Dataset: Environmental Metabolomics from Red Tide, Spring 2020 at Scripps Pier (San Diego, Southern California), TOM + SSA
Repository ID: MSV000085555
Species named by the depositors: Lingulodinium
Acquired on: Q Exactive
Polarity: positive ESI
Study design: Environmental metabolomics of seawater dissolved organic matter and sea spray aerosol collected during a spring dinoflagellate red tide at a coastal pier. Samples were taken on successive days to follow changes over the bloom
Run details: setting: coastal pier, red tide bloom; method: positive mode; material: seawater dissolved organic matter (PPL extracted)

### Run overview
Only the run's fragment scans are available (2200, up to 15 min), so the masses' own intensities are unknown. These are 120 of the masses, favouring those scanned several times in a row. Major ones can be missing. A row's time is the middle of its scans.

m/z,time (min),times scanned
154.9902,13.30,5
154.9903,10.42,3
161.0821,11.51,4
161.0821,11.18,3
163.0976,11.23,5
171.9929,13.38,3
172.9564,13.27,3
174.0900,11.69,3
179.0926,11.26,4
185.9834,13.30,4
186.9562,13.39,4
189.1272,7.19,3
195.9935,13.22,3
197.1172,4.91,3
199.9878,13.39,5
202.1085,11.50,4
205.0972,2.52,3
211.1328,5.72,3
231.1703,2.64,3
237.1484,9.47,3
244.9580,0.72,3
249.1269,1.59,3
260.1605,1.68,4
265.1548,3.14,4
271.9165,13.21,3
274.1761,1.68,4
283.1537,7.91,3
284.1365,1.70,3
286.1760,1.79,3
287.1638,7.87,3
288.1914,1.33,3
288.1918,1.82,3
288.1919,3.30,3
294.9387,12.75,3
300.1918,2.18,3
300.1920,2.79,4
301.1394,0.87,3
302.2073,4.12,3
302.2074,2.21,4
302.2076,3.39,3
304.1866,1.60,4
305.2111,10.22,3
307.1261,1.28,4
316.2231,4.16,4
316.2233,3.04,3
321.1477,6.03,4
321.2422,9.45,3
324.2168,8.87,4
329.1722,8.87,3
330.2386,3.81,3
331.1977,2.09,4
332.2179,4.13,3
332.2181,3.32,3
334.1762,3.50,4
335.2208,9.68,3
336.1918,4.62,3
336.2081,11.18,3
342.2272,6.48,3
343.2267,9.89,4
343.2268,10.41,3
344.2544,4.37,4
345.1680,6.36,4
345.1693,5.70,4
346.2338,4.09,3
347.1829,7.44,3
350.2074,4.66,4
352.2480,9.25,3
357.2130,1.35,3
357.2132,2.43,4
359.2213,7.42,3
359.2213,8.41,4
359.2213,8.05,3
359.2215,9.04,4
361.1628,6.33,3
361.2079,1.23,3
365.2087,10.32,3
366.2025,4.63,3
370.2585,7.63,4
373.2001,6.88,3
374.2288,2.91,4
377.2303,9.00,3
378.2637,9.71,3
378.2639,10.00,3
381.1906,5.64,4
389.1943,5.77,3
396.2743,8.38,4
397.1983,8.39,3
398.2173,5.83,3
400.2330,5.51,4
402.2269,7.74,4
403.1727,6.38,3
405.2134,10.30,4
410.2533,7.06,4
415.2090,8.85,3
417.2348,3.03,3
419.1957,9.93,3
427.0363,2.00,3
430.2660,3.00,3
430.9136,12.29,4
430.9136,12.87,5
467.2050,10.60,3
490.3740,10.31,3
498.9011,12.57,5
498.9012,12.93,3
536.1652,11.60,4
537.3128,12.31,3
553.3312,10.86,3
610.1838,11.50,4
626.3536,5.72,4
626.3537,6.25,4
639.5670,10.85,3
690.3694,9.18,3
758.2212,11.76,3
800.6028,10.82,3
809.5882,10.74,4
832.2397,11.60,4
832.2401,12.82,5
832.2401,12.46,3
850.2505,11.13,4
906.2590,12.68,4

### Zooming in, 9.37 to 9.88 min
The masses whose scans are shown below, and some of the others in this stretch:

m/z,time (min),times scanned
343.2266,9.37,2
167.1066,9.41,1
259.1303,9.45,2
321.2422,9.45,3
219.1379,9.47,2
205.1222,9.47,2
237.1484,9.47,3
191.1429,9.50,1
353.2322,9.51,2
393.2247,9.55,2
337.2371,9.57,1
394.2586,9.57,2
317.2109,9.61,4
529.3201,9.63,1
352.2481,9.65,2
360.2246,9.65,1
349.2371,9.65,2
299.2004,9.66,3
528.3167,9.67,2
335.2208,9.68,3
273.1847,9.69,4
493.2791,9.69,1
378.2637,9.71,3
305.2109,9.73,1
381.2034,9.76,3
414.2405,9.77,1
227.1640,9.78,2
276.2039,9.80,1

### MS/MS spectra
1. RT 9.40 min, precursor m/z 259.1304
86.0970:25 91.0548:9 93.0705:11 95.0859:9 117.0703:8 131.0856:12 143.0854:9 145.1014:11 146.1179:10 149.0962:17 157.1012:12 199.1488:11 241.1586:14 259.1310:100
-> By mass alone: 149.0962 C10H13O+, 146.1179 C7H16NO2+, 145.1014 C11H13+, 131.0856 C10H11+, 117.0703 C9H9+, 95.0859 C7H11+, 93.0705 C7H9+, 91.0548 C7H7+. Commonly read as 91.0548 (benzyl or tropylium), though other structures fit.

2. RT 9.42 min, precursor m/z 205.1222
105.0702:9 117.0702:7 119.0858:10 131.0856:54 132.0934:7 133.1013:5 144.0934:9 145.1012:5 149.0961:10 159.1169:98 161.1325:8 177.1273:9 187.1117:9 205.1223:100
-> Composition C13H17O2+; not identified further.
Peaks:
- 205.1223: C13H17O2+ (precursor)
- 187.1117: C13H15O+ (H2O lost)
- 177.1273: C12H17O+ (CO lost)
- 161.1325: C12H17+ (CO2 lost)
- 159.1169: C12H15+ (CH2O2 lost)
- 149.0961: C10H13O+ (C3H4O lost)
- 145.1012: C11H13+ (C2H4O2 lost)
- 133.1013: C10H13+ (C3H4O2 lost)
- 131.0856: C10H11+ (C3H6O2 lost)
- 119.0858: C9H11+ (C4H6O2 lost)
- 117.0702: C9H9+ (C4H8O2 lost)
- 105.0702: C8H9+

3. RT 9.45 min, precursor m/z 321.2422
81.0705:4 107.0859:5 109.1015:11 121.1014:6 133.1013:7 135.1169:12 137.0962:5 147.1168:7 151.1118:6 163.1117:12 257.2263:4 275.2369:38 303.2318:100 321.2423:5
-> C20H33O3+; most likely C20H32O3 as [M+H]+. No structure assigned.
Ranked candidates for C20H32O3 [M+H]+:
- 41% 12,15-Epoxy-13,14-dimethyloctadeca-12,14,16-trienoic acid, CC=Cc1oc(CCCCCCCCCCC(=O)O)c(C)c1C
- 6% 6-Oxocativic acid, CC1=CC(=O)C2C(C)(C)CCCC2(C)C1CCC(C)CC(=O)O
- 53% none of these
Peaks:
- 321.2423: C20H33O3+ (precursor)
- 303.2318: C20H31O2+ (H2O lost)
- 275.2369: C19H31O+ (CH2O2 lost)
- 163.1117: C11H15O+
- 151.1118: C10H15O+
- 147.1168: C11H15+
- 137.0962: C9H13O+
- 135.1169: C10H15+
- 133.1013: C10H13+
- 121.1014: C9H13+
- 109.1015: C8H13+
- 107.0859: C8H11+

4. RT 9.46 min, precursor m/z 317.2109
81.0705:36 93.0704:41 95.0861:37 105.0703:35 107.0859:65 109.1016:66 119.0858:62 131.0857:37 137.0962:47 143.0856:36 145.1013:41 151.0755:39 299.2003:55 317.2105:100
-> C20H29O3+; most likely C20H28O3 as [M+H]+. No structure assigned.
Ranked candidates for C20H28O3 [M+H]+:
- 18% hydroxyretinoate, CC(C=CC1=C(C)C(O)CCC1(C)C)=CC=CC(C)=CC(=O)O
- 7% CC(C=CC1=C(C)C(=O)C(O)CC1(C)C)=CC=CC(C)=CCO
- 5% CC(C=CC=C(C)C=CC(=O)C1(C)CC(O)CC1(C)C)=CC=O
- 3% CC(C=CC=C(C)C=CC12OC1(C)CC(O)CC2(C)C)=CC=O (in silico)
- 67% none of these
Peaks:
- 317.2105: C20H29O3+ (precursor)
- 299.2003: C20H27O2+ (H2O lost)
- 151.0755: C9H11O2+
- 145.1013: C11H13+
- 143.0856: C11H11+
- 137.0962: C9H13O+
- 131.0857: C10H11+
- 119.0858: C9H11+
- 109.1016: C8H13+
- 107.0859: C8H11+
- 105.0703: C8H9+
- 95.0861: C7H11+
- 93.0704: C7H9+
- 81.0705: C6H9+

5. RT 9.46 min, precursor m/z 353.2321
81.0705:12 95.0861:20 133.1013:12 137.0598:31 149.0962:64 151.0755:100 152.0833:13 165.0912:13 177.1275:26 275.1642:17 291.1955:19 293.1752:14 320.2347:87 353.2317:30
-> Composition C20H33O5+; not identified further.
Peaks:
- 353.2317: C20H33O5+ (precursor)
- 293.1752: C17H25O4+ (C3H8O lost)
- 291.1955: C18H27O3+ (C2H6O2 lost)
- 275.1642: C17H23O3+
- 177.1275: C12H17O+
- 165.0912: C10H13O2+
- 152.0833: C9H12O2+•
- 151.0755: C9H11O2+
- 149.0962: C10H13O+
- 137.0598: C8H9O2+
- 133.1013: C10H13+
- 95.0861: C7H11+
- 81.0705: C6H9+

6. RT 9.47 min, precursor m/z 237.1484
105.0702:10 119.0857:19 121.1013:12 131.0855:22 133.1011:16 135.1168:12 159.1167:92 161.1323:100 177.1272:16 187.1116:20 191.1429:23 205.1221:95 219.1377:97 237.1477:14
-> C14H21O3+; most likely C14H20O3 as [M+H]+. No structure assigned.
Peaks:
- 237.1477: C14H21O3+ (precursor)
- 219.1377: C14H19O2+ (H2O lost)
- 205.1221: C13H17O2+ (CH4O lost)
- 191.1429: C13H19O+ (CH2O2 lost)
- 187.1116: C13H15O+
- 177.1272: C12H17O+ (C2H4O2 lost)
- 161.1323: C12H17+ (C2H4O3 lost)
- 159.1167: C12H15+ (C2H6O3 lost)
- 135.1168: C10H15+
- 133.1011: C10H13+
- 131.0855: C10H11+
- 121.1013: C9H13+
- 119.0857: C9H11+
- 105.0702: C8H9+

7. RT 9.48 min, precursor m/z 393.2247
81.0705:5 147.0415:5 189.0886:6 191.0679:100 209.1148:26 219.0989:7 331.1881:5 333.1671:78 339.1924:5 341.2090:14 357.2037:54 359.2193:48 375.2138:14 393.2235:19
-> C20H34NaO6+; most likely C20H34O6 as [M+Na]+. No structure assigned.
Peaks:
- 393.2235: C20H34NaO6+ (precursor)
- 375.2138: C20H32NaO5+ (H2O lost)
- 333.1671: C17H26NaO5+ (C3H8O lost)
- 331.1881: C18H28NaO4+ (C2H6O2 lost)
- 219.0989: C11H16NaO3+
- 209.1148: C10H18NaO3+
- 191.0679: C9H12NaO3+
- 189.0886: C10H14NaO2+
- 147.0415: C7H8NaO2+
- 81.0705: C6H9+

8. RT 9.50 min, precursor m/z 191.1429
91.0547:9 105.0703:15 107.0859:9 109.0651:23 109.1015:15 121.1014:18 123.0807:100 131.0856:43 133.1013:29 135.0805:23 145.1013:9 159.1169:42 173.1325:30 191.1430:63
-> Composition C13H19O+; not identified further.
Peaks:
- 191.1430: C13H19O+ (precursor)
- 173.1325: C13H17+ (H2O lost)
- 159.1169: C12H15+ (CH4O lost)
- 145.1013: C11H13+ (C2H6O lost)
- 135.0805: C9H11O+ (C4H8 lost)
- 133.1013: C10H13+ (C3H6O lost)
- 131.0856: C10H11+ (C3H8O lost)
- 123.0807: C8H11O+ (C5H8 lost)
- 121.1014: C9H13+ (C4H6O lost)
- 109.1015: C8H13+ (C5H6O lost)
- 109.0651: C7H9O+ (C6H10 lost)
- 107.0859: C8H11+ (C5H8O lost)
- 105.0703: C8H9+ (C5H10O lost)
- 91.0547: C7H7+

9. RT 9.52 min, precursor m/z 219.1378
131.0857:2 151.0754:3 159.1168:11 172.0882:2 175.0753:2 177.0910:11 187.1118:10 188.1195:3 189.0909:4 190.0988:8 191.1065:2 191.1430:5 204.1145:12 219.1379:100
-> Elutes with scan 6, and together they fit one molecule, C14H20O3, as [M+H]+ there and [M+H-H2O]+ here. The ion is then C14H19O2+.
Peaks:
- 219.1379: C14H19O2+ (precursor)
- 204.1145: C13H16O2+•
- 191.1430: C13H19O+ (CO lost)
- 191.1065: C12H15O2+ (C2H4 lost)
- 190.0988: C12H14O2+•
- 189.0909: C12H13O2+ (C2H6 lost)
- 188.1195: C13H16O+•
- 187.1118: C13H15O+ (CH4O lost)
- 177.0910: C11H13O2+ (C3H6 lost)
- 175.0753: C11H11O2+ (C3H8 lost)
- 172.0882: C12H12O+•
- 159.1168: C12H15+ (C2H4O2 lost)
- 151.0754: C9H11O2+ (C5H8 lost)
- 131.0857: C10H11+ (C4H8O2 lost)

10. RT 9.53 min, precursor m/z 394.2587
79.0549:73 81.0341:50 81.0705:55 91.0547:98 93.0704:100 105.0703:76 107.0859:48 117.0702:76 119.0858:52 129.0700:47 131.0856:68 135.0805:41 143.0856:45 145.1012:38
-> C22H36NO5+; most likely C22H32O5 as [M+NH4]+. No structure assigned.
Peaks:
- 145.1012: C11H13+
- 143.0856: C11H11+
- 135.0805: C9H11O+
- 131.0856: C10H11+
- 129.0700: C10H9+
- 119.0858: C9H11+
- 117.0702: C9H9+
- 107.0859: C8H11+
- 105.0703: C8H9+
- 93.0704: C7H9+
- 91.0547: C7H7+
- 81.0705: C6H9+
- 81.0341: C5H5O+
- 79.0549: C6H7+

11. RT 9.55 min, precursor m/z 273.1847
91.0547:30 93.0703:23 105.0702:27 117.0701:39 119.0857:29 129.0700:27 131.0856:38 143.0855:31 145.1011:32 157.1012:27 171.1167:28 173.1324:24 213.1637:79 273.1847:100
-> Composition C18H25O2+; not identified further.
Peaks:
- 273.1847: C18H25O2+ (precursor)
- 213.1637: C16H21+ (C2H4O2 lost)
- 173.1324: C13H17+
- 171.1167: C13H15+
- 157.1012: C12H13+
- 145.1011: C11H13+
- 143.0855: C11H11+
- 131.0856: C10H11+
- 129.0700: C10H9+
- 119.0857: C9H11+
- 117.0701: C9H9+
- 105.0702: C8H9+
- 93.0703: C7H9+
- 91.0547: C7H7+

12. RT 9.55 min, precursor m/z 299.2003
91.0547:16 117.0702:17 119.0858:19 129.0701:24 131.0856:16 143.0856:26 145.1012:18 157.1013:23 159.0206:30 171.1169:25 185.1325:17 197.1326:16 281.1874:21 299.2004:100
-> Composition C20H27O2+; not identified further.
Peaks:
- 299.2004: C20H27O2+ (precursor)
- 197.1326: C15H17+
- 185.1325: C14H17+
- 171.1169: C13H15+
- 157.1013: C12H13+
- 145.1012: C11H13+
- 143.0856: C11H11+
- 131.0856: C10H11+
- 129.0701: C10H9+
- 119.0858: C9H11+
- 117.0702: C9H9+
- 91.0547: C7H7+

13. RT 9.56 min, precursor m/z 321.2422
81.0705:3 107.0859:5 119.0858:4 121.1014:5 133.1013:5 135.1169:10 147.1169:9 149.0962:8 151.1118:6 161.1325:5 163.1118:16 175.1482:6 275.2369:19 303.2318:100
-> C20H33O3+; most likely C20H32O3 as [M+H]+. No structure assigned.
Ranked candidates for C20H32O3 [M+H]+:
- 41% 12,15-Epoxy-13,14-dimethyloctadeca-12,14,16-trienoic acid, CC=Cc1oc(CCCCCCCCCCC(=O)O)c(C)c1C
- 6% 6-Oxocativic acid, CC1=CC(=O)C2C(C)(C)CCCC2(C)C1CCC(C)CC(=O)O
- 53% none of these
Peaks:
- 303.2318: C20H31O2+ (H2O lost)
- 275.2369: C19H31O+ (CH2O2 lost)
- 175.1482: C13H19+
- 163.1118: C11H15O+
- 161.1325: C12H17+
- 151.1118: C10H15O+
- 149.0962: C10H13O+
- 147.1169: C11H15+
- 135.1169: C10H15+
- 133.1013: C10H13+
- 121.1014: C9H13+
- 107.0859: C8H11+

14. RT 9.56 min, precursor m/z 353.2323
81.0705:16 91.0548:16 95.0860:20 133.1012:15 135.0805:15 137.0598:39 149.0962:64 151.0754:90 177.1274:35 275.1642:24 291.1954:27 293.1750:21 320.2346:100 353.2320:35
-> C20H33O5+; most likely C20H32O5 as [M+H]+. No structure assigned.
Peaks:
- 353.2320: C20H33O5+ (precursor)
- 293.1750: C17H25O4+ (C3H8O lost)
- 291.1954: C18H27O3+ (C2H6O2 lost)
- 275.1642: C17H23O3+
- 177.1274: C12H17O+
- 151.0754: C9H11O2+
- 149.0962: C10H13O+
- 137.0598: C8H9O2+
- 135.0805: C9H11O+
- 133.1012: C10H13+
- 95.0860: C7H11+
- 91.0548: C7H7+
- 81.0705: C6H9+

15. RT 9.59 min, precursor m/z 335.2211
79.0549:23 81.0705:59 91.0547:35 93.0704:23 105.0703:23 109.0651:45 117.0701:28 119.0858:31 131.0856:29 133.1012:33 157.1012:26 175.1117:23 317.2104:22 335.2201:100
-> Mass differences fit H2O to 317.2104. By mass alone: 157.1012 C12H13+, 133.1012 C10H13+, 131.0856 C10H11+, 119.0858 C9H11+, 117.0701 C9H9+, 109.0651 C7H9O+, 105.0703 C8H9+, 93.0704 C7H9+, 91.0547 C7H7+. Commonly read as 91.0547 (benzyl or tropylium), though other structures fit.

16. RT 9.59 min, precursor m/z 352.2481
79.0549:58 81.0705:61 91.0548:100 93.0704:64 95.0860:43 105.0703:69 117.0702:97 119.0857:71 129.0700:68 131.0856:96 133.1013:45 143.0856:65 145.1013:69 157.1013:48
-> C20H34NO4+; most likely C20H30O4 as [M+NH4]+. No structure assigned.
Peaks:
- 157.1013: C12H13+
- 145.1013: C11H13+
- 143.0856: C11H11+
- 133.1013: C10H13+
- 131.0856: C10H11+
- 129.0700: C10H9+
- 119.0857: C9H11+
- 117.0702: C9H9+
- 105.0703: C8H9+
- 95.0860: C7H11+
- 93.0704: C7H9+
- 91.0548: C7H7+
- 81.0705: C6H9+
- 79.0549: C6H7+

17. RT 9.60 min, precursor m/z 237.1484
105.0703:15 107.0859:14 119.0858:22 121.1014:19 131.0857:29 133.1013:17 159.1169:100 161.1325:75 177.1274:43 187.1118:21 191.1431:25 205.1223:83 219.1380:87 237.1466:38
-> C14H21O3+; most likely C14H20O3 as [M+H]+. No structure assigned.
Peaks:
- 237.1466: C14H21O3+ (precursor)
- 219.1380: C14H19O2+ (H2O lost)
- 205.1223: C13H17O2+ (CH4O lost)
- 191.1431: C13H19O+ (CH2O2 lost)
- 187.1118: C13H15O+
- 177.1274: C12H17O+ (C2H4O2 lost)
- 161.1325: C12H17+ (C2H4O3 lost)
- 159.1169: C12H15+ (C2H6O3 lost)
- 133.1013: C10H13+
- 131.0857: C10H11+
- 121.1014: C9H13+
- 119.0858: C9H11+
- 107.0859: C8H11+
- 105.0703: C8H9+

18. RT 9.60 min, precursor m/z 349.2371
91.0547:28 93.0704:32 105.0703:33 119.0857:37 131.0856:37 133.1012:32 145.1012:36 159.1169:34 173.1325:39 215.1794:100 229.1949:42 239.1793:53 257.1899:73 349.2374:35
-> Composition C21H33O4+; not identified further.
Peaks:
- 349.2374: C21H33O4+ (precursor)
- 257.1899: C18H25O+ (C3H8O3 lost)
- 239.1793: C18H23+
- 229.1949: C17H25+
- 215.1794: C16H23+
- 173.1325: C13H17+
- 159.1169: C12H15+
- 145.1012: C11H13+
- 133.1012: C10H13+
- 131.0856: C10H11+
- 119.0857: C9H11+
- 105.0703: C8H9+
- 93.0704: C7H9+
- 91.0547: C7H7+

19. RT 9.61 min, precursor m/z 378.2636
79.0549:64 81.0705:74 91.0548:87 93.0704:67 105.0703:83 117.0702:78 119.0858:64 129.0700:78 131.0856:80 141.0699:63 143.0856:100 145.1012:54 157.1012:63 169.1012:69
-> C22H36NO4+; most likely C22H32O4 as [M+NH4]+. No structure assigned.
Ranked candidates for C22H32O4 [M+NH4]+:
- 47% Iloprost, CC#CCC(C)C(O)C=CC1C(O)CC2CC(=CCCCC(=O)O)CC21
- 53% none of these
Peaks:
- 169.1012: C13H13+
- 157.1012: C12H13+
- 145.1012: C11H13+
- 143.0856: C11H11+
- 141.0699: C11H9+
- 131.0856: C10H11+
- 129.0700: C10H9+
- 119.0858: C9H11+
- 117.0702: C9H9+
- 105.0703: C8H9+
- 93.0704: C7H9+
- 91.0548: C7H7+
- 81.0705: C6H9+
- 79.0549: C6H7+

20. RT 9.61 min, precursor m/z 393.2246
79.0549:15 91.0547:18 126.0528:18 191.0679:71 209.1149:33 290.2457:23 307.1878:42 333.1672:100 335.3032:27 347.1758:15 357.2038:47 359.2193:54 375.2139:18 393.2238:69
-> C20H34NaO6+; most likely C20H34O6 as [M+Na]+. No structure assigned.
Peaks:
- 393.2238: C20H34NaO6+ (precursor)
- 375.2139: C20H32NaO5+ (H2O lost)
- 333.1672: C17H26NaO5+ (C3H8O lost)
- 307.1878: C16H28NaO4+ (C4H6O2 lost)
- 209.1149: C10H18NaO3+
- 191.0679: C9H12NaO3+
- 91.0547: C7H7+
- 79.0549: C6H7+

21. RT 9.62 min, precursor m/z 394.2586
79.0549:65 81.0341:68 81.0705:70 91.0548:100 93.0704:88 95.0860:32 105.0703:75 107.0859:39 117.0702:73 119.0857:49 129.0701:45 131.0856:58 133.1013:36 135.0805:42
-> C22H36NO5+; most likely C22H32O5 as [M+NH4]+. No structure assigned.
Peaks:
- 135.0805: C9H11O+
- 133.1013: C10H13+
- 131.0856: C10H11+
- 129.0701: C10H9+
- 119.0857: C9H11+
- 117.0702: C9H9+
- 107.0859: C8H11+
- 105.0703: C8H9+
- 95.0860: C7H11+
- 93.0704: C7H9+
- 91.0548: C7H7+
- 81.0705: C6H9+
- 81.0341: C5H5O+
- 79.0549: C6H7+

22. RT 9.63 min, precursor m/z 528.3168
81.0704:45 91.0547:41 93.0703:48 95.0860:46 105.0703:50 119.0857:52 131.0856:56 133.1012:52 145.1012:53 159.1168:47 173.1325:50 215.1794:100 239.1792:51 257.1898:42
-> Best ion formula, uncertain: C27H46NO9+.
Peaks:
- 257.1898: C18H25O+
- 239.1792: C18H23+
- 215.1794: C16H23+
- 173.1325: C13H17+
- 159.1168: C12H15+
- 145.1012: C11H13+
- 133.1012: C10H13+
- 131.0856: C10H11+
- 119.0857: C9H11+
- 105.0703: C8H9+
- 95.0860: C7H11+
- 93.0703: C7H9+
- 91.0547: C7H7+
- 81.0704: C6H9+

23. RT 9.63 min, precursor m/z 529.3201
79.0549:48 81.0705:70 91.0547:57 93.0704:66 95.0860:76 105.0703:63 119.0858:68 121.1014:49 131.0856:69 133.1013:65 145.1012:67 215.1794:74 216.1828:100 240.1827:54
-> By mass alone: 145.1012 C11H13+, 133.1013 C10H13+, 131.0856 C10H11+, 121.1014 C9H13+, 119.0858 C9H11+, 105.0703 C8H9+, 95.0860 C7H11+, 93.0704 C7H9+, 91.0547 C7H7+. Commonly read as 91.0547 (benzyl or tropylium), though other structures fit.

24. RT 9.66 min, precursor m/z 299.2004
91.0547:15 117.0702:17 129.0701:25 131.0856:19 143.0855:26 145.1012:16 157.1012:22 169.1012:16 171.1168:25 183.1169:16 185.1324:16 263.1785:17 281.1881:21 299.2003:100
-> Composition C20H27O2+; not identified further.
Peaks:
- 299.2003: C20H27O2+ (precursor)
- 185.1324: C14H17+
- 183.1169: C14H15+
- 171.1168: C13H15+
- 169.1012: C13H13+
- 157.1012: C12H13+
- 145.1012: C11H13+
- 143.0855: C11H11+
- 131.0856: C10H11+
- 129.0701: C10H9+
- 117.0702: C9H9+
- 91.0547: C7H7+

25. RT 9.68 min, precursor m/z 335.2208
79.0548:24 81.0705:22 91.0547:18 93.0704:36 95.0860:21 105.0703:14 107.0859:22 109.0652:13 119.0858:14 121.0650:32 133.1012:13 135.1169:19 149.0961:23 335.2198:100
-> Appears at about the same time as scan 16, and the two masses fit one molecule, C20H30O4, as [M+NH4]+ there and [M+H]+ here. From this scan alone: By mass alone: 149.0961 C10H13O+, 135.1169 C10H15+, 133.1012 C10H13+, 121.0650 C8H9O+, 119.0858 C9H11+, 109.0652 C7H9O+, 107.0859 C8H11+, 105.0703 C8H9+, 95.0860 C7H11+, 93.0704 C7H9+, 91.0547 C7H7+. Commonly read as 91.0547 (benzyl or tropylium), though other structures fit.

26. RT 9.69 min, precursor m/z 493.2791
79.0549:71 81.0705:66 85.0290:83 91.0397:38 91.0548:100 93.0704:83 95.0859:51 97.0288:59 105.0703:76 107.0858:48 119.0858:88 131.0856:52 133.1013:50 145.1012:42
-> Composition C27H41O8+; not identified further.
Peaks:
- 145.1012: C11H13+
- 133.1013: C10H13+
- 131.0856: C10H11+
- 119.0858: C9H11+
- 107.0858: C8H11+
- 105.0703: C8H9+
- 97.0288: C5H5O2+
- 95.0859: C7H11+
- 93.0704: C7H9+
- 91.0548: C7H7+
- 91.0397: C3H7O3+
- 85.0290: C4H5O2+
- 81.0705: C6H9+
- 79.0549: C6H7+

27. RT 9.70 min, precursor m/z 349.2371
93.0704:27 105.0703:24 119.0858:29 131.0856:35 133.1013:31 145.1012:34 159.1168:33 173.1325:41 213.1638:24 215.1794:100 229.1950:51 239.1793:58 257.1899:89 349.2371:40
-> Composition C21H33O4+; not identified further.
Peaks:
- 349.2371: C21H33O4+ (precursor)
- 257.1899: C18H25O+ (C3H8O3 lost)
- 239.1793: C18H23+
- 229.1950: C17H25+
- 215.1794: C16H23+
- 213.1638: C16H21+
- 173.1325: C13H17+
- 159.1168: C12H15+
- 145.1012: C11H13+
- 133.1013: C10H13+
- 131.0856: C10H11+
- 119.0858: C9H11+
- 105.0703: C8H9+
- 93.0704: C7H9+

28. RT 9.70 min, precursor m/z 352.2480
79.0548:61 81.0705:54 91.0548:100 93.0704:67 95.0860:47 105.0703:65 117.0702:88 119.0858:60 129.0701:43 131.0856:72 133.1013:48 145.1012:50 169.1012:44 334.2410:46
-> C20H34NO4+; most likely C20H30O4 as [M+NH4]+. No structure assigned.
Peaks:
- 169.1012: C13H13+
- 145.1012: C11H13+
- 133.1013: C10H13+
- 131.0856: C10H11+
- 129.0701: C10H9+
- 119.0858: C9H11+
- 117.0702: C9H9+
- 105.0703: C8H9+
- 95.0860: C7H11+
- 93.0704: C7H9+
- 91.0548: C7H7+
- 81.0705: C6H9+
- 79.0548: C6H7+

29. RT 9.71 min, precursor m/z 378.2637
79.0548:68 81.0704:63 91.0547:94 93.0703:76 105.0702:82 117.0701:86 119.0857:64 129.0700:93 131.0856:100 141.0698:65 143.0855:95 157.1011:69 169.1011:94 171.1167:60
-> C22H36NO4+; most likely C22H32O4 as [M+NH4]+. No structure assigned.
Ranked candidates for C22H32O4 [M+NH4]+:
- 47% Iloprost, CC#CCC(C)C(O)C=CC1C(O)CC2CC(=CCCCC(=O)O)CC21
- 53% none of these
Peaks:
- 171.1167: C13H15+
- 169.1011: C13H13+
- 157.1011: C12H13+
- 143.0855: C11H11+
- 141.0698: C11H9+
- 131.0856: C10H11+
- 129.0700: C10H9+
- 119.0857: C9H11+
- 117.0701: C9H9+
- 105.0702: C8H9+
- 93.0703: C7H9+
- 91.0547: C7H7+
- 81.0704: C6H9+
- 79.0548: C6H7+

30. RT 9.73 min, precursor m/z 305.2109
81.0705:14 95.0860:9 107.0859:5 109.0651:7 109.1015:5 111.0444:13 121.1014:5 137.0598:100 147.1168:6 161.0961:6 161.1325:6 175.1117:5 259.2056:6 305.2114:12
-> Composition C19H29O3+; not identified further.
Peaks:
- 305.2114: C19H29O3+ (precursor)
- 259.2056: C18H27O+ (CH2O2 lost)
- 175.1117: C12H15O+
- 161.1325: C12H17+
- 161.0961: C11H13O+
- 147.1168: C11H15+
- 137.0598: C8H9O2+
- 121.1014: C9H13+
- 111.0444: C6H7O2+
- 109.1015: C8H13+
- 109.0651: C7H9O+
- 107.0859: C8H11+
- 95.0860: C7H11+
- 81.0705: C6H9+

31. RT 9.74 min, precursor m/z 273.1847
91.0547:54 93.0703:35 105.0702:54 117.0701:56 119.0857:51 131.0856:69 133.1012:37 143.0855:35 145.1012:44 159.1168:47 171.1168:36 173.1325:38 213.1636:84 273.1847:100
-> Composition C18H25O2+; not identified further.
Peaks:
- 273.1847: C18H25O2+ (precursor)
- 213.1636: C16H21+ (C2H4O2 lost)
- 173.1325: C13H17+
- 171.1168: C13H15+
- 159.1168: C12H15+
- 145.1012: C11H13+
- 143.0855: C11H11+
- 133.1012: C10H13+
- 131.0856: C10H11+
- 119.0857: C9H11+
- 117.0701: C9H9+
- 105.0702: C8H9+
- 93.0703: C7H9+
- 91.0547: C7H7+

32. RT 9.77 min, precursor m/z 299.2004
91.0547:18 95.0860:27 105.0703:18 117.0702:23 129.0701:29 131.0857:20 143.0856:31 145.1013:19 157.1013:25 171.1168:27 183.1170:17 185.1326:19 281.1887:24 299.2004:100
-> Composition C20H27O2+; not identified further.
Peaks:
- 299.2004: C20H27O2+ (precursor)
- 185.1326: C14H17+
- 183.1170: C14H15+
- 171.1168: C13H15+
- 157.1013: C12H13+
- 145.1013: C11H13+
- 143.0856: C11H11+
- 131.0857: C10H11+
- 129.0701: C10H9+
- 117.0702: C9H9+
- 105.0703: C8H9+
- 95.0860: C7H11+
- 91.0547: C7H7+

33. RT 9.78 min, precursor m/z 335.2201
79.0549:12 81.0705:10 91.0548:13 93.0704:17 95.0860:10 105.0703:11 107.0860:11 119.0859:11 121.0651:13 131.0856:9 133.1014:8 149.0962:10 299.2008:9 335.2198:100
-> Comes out with scan 16, and together they fit one molecule, C20H30O4, as [M+NH4]+ there and [M+H]+ here. Without that clue: By mass alone: 149.0962 C10H13O+, 133.1014 C10H13+, 131.0856 C10H11+, 121.0651 C8H9O+, 119.0859 C9H11+, 107.0860 C8H11+, 105.0703 C8H9+, 95.0860 C7H11+, 93.0704 C7H9+, 91.0548 C7H7+. Commonly read as 91.0548 (benzyl or tropylium), though other structures fit.

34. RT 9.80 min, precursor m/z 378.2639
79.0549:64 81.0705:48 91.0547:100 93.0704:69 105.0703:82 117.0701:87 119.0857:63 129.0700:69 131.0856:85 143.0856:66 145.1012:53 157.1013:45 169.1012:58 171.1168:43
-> Composition C22H36NO4+; not identified further.
Peaks:
- 171.1168: C13H15+
- 169.1012: C13H13+
- 157.1013: C12H13+
- 145.1012: C11H13+
- 143.0856: C11H11+
- 131.0856: C10H11+
- 129.0700: C10H9+
- 119.0857: C9H11+
- 117.0701: C9H9+
- 105.0703: C8H9+
- 93.0704: C7H9+
- 91.0547: C7H7+
- 81.0705: C6H9+
- 79.0549: C6H7+

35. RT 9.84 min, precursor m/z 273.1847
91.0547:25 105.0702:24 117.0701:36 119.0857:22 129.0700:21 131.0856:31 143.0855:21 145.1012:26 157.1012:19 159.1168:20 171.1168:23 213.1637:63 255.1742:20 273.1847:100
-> Composition C18H25O2+; not identified further.
Peaks:
- 273.1847: C18H25O2+ (precursor)
- 255.1742: C18H23O+ (H2O lost)
- 213.1637: C16H21+ (C2H4O2 lost)
- 171.1168: C13H15+
- 159.1168: C12H15+
- 157.1012: C12H13+
- 145.1012: C11H13+
- 143.0855: C11H11+
- 131.0856: C10H11+
- 129.0700: C10H9+
- 119.0857: C9H11+
- 117.0701: C9H9+
- 105.0702: C8H9+
- 91.0547: C7H7+

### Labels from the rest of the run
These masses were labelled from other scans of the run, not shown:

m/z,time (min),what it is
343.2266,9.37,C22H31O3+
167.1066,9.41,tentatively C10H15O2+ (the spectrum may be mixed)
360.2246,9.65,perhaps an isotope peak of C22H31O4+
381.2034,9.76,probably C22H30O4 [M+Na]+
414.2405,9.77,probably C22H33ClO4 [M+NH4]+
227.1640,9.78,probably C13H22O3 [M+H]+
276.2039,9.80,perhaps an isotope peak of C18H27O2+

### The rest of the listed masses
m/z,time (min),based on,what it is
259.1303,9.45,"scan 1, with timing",probably [M+Na]+ of the molecule that gives 237.1484 (C14H20O3)
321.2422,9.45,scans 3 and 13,probably C20H32O3 [M+H]+
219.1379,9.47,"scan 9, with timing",probably [M+H-H2O]+ of the molecule that gives 237.1484 (C14H20O3)
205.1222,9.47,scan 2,C13H17O2+
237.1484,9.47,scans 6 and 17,probably C14H20O3 [M+H]+
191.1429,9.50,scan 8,C13H19O+
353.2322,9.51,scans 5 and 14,probably C20H32O5 [M+H]+
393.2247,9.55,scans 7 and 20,probably C20H34O6 [M+Na]+
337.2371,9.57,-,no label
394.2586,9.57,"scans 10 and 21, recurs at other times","probably C22H32O5 [M+NH4]+ (perhaps background, or a peak's tail)"
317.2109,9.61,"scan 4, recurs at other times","probably C20H28O3 [M+H]+ (perhaps background, or a peak's tail)"
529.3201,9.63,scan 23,no label
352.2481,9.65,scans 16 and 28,probably C20H30O4 [M+NH4]+
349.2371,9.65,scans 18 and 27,C21H33O4+
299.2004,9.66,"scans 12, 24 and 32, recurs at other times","C20H27O2+ (perhaps background, or a peak's tail)"
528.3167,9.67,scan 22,tentatively C27H46NO9+
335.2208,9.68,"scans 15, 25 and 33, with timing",probably [M+H]+ of the molecule that gives 352.2481 (C20H30O4)
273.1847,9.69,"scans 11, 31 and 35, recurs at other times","C18H25O2+ (perhaps background, or a peak's tail)"
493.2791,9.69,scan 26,C27H41O8+
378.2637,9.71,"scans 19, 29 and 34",probably C22H32O4 [M+NH4]+
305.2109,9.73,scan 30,C19H29O3+

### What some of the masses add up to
- At 9.47 min, 3 masses probably come from one molecule, C14H20O3: 237.1484 [M+H]+, 259.1303 [M+Na]+ and 219.1379 [M+H-H2O]+.
- At 9.65 min, 2 masses probably come from one molecule, C20H30O4: 352.2481 [M+NH4]+ and 335.2208 [M+H]+.